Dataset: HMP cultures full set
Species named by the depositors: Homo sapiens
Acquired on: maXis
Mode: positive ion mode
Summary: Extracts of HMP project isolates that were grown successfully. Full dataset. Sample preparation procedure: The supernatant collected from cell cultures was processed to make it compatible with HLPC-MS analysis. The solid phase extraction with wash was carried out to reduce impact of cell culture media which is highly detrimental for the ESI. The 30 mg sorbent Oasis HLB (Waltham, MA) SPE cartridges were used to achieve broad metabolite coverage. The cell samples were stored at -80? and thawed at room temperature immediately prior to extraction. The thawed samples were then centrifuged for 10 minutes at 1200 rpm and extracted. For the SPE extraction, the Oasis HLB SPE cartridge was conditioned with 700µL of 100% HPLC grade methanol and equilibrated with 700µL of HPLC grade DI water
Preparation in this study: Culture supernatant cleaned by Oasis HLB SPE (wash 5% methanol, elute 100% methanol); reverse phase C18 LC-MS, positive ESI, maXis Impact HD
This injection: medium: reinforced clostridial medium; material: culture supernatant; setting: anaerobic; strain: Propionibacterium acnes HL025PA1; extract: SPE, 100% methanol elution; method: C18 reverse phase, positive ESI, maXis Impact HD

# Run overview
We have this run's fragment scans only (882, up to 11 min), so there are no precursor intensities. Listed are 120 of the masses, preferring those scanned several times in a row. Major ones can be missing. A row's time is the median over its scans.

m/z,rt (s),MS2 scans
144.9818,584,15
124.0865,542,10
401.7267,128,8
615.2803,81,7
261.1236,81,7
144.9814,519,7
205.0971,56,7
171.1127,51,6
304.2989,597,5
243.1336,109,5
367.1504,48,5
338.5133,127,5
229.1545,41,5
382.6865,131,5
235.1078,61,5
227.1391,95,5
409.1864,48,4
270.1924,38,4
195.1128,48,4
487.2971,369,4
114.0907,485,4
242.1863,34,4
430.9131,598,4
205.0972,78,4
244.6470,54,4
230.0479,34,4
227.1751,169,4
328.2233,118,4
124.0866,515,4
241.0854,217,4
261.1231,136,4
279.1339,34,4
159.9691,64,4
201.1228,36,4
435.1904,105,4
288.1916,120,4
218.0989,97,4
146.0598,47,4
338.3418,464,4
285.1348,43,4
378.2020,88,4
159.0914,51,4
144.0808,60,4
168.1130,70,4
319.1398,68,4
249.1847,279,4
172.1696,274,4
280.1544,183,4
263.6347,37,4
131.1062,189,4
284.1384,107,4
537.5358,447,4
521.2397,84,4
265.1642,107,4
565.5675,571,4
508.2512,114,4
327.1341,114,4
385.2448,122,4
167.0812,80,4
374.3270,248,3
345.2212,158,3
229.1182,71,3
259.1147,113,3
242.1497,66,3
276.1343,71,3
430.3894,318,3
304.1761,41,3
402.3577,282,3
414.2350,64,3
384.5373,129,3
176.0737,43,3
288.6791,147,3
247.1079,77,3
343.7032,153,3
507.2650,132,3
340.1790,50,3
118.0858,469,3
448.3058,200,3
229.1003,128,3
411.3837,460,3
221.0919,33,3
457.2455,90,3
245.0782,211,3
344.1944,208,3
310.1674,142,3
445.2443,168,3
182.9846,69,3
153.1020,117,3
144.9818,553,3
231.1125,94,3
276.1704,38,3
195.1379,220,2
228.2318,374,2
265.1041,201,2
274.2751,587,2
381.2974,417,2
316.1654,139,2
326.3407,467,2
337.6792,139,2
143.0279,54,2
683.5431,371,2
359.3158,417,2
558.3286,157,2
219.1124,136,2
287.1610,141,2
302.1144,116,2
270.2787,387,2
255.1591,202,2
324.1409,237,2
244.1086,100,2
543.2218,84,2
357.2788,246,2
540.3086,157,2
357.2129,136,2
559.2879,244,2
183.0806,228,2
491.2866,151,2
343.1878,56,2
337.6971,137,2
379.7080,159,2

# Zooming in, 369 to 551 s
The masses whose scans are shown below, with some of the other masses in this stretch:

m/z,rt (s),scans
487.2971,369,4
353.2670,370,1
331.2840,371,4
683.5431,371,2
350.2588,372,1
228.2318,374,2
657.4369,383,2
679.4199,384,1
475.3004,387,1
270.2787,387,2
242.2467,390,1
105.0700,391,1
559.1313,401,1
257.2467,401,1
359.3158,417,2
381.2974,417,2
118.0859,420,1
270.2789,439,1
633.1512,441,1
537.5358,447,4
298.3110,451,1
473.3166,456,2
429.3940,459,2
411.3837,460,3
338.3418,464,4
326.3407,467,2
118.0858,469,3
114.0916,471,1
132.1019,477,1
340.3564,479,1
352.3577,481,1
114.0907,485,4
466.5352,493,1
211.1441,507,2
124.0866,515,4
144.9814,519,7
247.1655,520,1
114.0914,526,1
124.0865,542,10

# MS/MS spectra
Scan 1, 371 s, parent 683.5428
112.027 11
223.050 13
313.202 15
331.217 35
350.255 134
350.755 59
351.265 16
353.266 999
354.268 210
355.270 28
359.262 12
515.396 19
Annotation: Composition C38H76NaO8+; not identified further.

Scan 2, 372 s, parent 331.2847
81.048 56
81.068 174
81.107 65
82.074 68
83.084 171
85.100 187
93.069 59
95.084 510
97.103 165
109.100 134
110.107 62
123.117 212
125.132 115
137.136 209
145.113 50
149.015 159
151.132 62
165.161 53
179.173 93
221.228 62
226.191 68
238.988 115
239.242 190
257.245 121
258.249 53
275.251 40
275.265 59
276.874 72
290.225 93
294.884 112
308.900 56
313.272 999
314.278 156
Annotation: A weak lead: MG 16:0, C19H38O4, [M+H]+.
Peak formulas, by exact mass:
85.100 = C6H13+
93.069 = C7H9+
95.084 = C7H11+
109.100 = C8H13+
123.117 = C9H15+
125.132 = C9H17+
257.245 = C16H33O2+ (C3H6O2 lost)
313.272 = C19H37O3+ (H2O lost)

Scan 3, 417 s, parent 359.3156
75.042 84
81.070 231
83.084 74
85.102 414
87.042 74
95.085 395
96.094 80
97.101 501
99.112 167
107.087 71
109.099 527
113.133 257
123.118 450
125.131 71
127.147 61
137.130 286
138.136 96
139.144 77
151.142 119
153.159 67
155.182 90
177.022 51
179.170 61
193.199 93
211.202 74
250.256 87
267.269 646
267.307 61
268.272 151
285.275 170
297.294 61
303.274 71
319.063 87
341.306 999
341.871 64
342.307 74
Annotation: Composition C21H43O4+; not identified further.
Peak formulas, by exact mass:
81.070 = C6H9+
85.102 = C6H13+
95.085 = C7H11+
97.101 = C7H13+
113.133 = C8H17+
123.118 = C9H15+
125.131 = C9H17+
127.147 = C9H19+
267.269 = C18H35O+ (C3H8O3 lost)
341.306 = C21H41O3+ (H2O lost)

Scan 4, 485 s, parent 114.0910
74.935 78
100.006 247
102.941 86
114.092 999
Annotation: Best ion formula, uncertain: C6H12NO+. A better scan would help confirm this.

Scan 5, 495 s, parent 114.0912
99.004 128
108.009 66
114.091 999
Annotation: Best ion formula, uncertain: C6H12NO+.

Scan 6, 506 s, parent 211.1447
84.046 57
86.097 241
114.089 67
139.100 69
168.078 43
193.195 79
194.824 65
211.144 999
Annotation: Best ion formula, uncertain: C11H19N2O2+.
Peak formulas, by exact mass:
86.097 = C5H12N+
211.144 = C11H19N2O2+ (precursor)

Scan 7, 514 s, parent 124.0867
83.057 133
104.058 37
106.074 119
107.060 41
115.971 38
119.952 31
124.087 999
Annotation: Composition C6H10N3+; not identified further. A better scan would help confirm this.

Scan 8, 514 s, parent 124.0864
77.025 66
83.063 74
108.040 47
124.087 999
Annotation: Composition C6H10N3+; not identified further. A better scan would help confirm this.

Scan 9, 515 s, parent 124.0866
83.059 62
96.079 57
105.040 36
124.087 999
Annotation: Composition C6H10N3+; not identified further. A better scan would help confirm this.

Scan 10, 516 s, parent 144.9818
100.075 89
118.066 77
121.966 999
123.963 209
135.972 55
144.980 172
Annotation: Best ion formula, uncertain: C2H7ClO3P+. Some main peaks are unassigned, so the spectrum may be mixed.

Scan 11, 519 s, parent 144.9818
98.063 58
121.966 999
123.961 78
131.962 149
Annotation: Likely inorganic or metal-containing ion.

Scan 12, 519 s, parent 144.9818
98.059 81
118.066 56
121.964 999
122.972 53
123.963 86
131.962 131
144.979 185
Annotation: Likely inorganic or metal-containing ion.

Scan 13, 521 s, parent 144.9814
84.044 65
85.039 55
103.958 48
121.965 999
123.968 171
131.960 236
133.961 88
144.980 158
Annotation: Likely inorganic or metal-containing ion.

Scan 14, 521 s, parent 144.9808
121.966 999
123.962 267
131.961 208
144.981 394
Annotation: Likely inorganic or metal-containing ion.

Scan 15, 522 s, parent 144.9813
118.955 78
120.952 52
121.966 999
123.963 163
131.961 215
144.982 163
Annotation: Likely inorganic or metal-containing ion.

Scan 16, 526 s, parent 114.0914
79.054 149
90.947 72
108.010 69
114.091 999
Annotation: Composition C6H12NO+; not identified further.
Peak formulas, by exact mass:
79.054 = C6H7+ (H2O + NH3 lost)
114.091 = C6H12NO+ (precursor)

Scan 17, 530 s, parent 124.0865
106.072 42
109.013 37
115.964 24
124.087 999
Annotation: Best ion formula, uncertain: C6H10N3+.

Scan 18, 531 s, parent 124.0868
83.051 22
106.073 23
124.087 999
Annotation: Best ion formula, uncertain: C6H10N3+. A better scan would help confirm this.

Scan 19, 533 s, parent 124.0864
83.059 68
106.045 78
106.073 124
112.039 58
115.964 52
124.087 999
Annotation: Composition C6H10N3+; not identified further. A better scan would help confirm this.

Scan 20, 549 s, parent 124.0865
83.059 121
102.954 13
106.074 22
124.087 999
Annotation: Composition C6H10N3+; not identified further.
Peak formulas, by exact mass:
83.059 = C4H7N2+ (C2H3N lost)
124.087 = C6H10N3+ (precursor)

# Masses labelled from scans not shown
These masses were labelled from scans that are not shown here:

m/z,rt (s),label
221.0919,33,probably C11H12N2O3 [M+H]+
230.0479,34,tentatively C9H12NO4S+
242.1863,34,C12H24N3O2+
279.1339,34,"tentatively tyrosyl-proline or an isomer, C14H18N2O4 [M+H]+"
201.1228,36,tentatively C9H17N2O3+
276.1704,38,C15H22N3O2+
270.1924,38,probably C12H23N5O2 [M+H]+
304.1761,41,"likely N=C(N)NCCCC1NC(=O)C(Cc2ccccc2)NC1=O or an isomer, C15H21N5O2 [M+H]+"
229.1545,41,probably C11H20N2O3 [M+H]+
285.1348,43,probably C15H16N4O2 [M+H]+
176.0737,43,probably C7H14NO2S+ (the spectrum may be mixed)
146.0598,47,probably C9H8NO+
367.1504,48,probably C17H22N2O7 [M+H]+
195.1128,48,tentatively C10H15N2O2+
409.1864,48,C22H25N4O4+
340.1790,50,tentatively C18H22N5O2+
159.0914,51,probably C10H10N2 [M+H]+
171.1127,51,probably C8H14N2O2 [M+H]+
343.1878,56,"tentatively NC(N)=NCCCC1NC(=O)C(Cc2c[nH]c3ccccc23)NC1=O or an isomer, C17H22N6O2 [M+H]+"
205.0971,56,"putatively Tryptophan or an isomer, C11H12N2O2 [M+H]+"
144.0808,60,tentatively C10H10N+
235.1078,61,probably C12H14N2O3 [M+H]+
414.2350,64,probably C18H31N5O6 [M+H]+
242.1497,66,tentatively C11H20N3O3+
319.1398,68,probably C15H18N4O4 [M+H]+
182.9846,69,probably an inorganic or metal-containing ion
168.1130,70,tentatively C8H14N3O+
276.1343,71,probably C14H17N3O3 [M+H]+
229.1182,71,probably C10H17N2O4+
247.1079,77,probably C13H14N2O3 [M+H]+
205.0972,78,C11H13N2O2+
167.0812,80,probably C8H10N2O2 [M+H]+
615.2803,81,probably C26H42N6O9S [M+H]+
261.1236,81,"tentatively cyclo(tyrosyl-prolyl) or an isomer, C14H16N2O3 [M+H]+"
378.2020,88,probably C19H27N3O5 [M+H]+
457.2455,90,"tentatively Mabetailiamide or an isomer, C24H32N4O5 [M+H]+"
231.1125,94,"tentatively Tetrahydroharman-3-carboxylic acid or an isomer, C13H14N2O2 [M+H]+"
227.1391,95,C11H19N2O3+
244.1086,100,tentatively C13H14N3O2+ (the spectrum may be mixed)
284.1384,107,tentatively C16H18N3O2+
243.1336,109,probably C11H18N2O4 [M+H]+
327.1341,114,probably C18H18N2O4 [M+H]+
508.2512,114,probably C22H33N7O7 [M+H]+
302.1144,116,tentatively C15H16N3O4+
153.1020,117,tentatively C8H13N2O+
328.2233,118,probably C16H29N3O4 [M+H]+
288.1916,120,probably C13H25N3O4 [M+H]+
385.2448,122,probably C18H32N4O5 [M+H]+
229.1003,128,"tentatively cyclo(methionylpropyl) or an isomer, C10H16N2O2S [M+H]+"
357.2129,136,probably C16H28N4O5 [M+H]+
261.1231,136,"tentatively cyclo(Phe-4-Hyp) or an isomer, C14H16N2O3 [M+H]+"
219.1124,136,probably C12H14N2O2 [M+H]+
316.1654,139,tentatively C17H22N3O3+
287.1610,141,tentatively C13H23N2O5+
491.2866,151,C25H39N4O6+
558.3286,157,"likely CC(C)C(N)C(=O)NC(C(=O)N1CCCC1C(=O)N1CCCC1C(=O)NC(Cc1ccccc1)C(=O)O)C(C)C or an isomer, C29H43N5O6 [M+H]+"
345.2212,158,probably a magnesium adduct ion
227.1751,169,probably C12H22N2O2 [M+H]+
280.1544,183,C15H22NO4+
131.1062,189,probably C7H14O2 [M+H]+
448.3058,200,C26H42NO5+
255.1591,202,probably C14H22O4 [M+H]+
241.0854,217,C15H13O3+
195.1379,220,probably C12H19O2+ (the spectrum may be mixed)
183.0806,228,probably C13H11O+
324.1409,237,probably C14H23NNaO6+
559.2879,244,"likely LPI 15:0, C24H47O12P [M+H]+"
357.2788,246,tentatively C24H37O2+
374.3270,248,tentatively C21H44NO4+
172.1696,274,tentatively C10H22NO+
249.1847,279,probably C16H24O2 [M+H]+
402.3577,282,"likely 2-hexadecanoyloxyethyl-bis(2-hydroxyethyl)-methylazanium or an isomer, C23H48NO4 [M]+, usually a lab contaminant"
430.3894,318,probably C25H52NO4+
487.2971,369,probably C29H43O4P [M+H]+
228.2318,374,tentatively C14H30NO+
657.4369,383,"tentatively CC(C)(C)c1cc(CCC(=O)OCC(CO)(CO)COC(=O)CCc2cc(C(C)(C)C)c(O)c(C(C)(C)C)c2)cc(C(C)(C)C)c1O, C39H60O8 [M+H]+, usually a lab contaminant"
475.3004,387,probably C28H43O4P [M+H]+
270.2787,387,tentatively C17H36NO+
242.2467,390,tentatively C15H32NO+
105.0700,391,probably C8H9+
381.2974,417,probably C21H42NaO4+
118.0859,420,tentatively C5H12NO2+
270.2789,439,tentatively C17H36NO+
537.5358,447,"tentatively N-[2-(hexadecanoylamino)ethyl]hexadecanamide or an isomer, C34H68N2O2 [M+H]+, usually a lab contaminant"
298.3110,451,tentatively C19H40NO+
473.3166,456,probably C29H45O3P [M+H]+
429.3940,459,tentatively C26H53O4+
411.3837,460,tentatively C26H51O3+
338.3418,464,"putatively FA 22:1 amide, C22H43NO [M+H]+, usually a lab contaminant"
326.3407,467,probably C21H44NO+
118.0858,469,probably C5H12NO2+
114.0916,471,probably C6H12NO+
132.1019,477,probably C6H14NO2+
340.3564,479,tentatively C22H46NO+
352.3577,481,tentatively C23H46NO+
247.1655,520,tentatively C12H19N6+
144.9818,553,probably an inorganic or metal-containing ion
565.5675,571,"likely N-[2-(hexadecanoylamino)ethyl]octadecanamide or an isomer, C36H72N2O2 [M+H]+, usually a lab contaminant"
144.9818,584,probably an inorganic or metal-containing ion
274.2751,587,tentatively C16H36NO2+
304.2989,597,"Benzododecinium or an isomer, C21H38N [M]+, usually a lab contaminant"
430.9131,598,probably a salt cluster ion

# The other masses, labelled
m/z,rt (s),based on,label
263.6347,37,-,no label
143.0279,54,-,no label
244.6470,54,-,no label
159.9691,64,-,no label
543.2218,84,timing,probably [2M+Na]+ of the molecule that gives 261.1236 (tentatively cyclo(tyrosyl-prolyl) or an isomer)
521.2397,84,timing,probably [2M+H]+ of the molecule that gives 261.1236 (tentatively cyclo(tyrosyl-prolyl) or an isomer)
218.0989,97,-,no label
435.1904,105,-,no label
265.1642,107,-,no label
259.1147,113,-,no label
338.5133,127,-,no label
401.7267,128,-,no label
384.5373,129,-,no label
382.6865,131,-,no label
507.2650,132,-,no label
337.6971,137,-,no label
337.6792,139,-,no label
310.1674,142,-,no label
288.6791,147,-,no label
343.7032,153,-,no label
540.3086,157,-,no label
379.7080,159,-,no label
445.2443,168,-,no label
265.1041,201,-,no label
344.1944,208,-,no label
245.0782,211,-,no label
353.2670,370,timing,probably [M+Na]+ of the molecule that gives 331.2840 (tentatively MG 16:0)
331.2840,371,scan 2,"tentatively MG 16:0, C19H38O4 [M+H]+"
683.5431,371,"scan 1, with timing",probably [2M+Na]+ of the molecule that gives 331.2840 (tentatively MG 16:0)
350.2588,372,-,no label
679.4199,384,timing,"probably [M+Na]+ of the molecule that gives 657.4369 (C39H60O8), usually a lab contaminant"
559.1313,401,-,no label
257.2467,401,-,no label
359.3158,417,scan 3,C21H43O4+
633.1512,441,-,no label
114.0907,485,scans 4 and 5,tentatively C6H12NO+
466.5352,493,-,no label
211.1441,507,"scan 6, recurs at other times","tentatively C11H19N2O2+ (perhaps background, or a peak's tail)"
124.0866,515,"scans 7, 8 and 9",probably C6H10N3+
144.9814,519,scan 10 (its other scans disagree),tentatively C2H7ClO3P+ (the spectrum may be mixed)
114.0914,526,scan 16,C6H12NO+
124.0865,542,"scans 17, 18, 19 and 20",tentatively C6H10N3+

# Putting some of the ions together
- At 81 s, 3 masses probably come from one molecule, tentatively cyclo(tyrosyl-prolyl) or an isomer (C14H16N2O3): 261.1236 [M+H]+, 521.2397 [2M+H]+ and 543.2218 [2M+Na]+.
- At 371 s, 3 masses probably come from one molecule, tentatively MG 16:0 (C19H38O4): 331.2840 [M+H]+, 353.2670 [M+Na]+ and 683.5431 [2M+Na]+.
- At 383 s, 2 masses probably come from one molecule, tentatively CC(C)(C)c1cc(CCC(=O)OCC(CO)(CO)COC(=O)CCc2cc(C(C)(C)C)c(O)c(C(C)(C)C)c2)cc(C(C)(C)C)c1O (C39H60O8), usually a lab contaminant: 657.4369 [M+H]+ and 679.4199 [M+Na]+.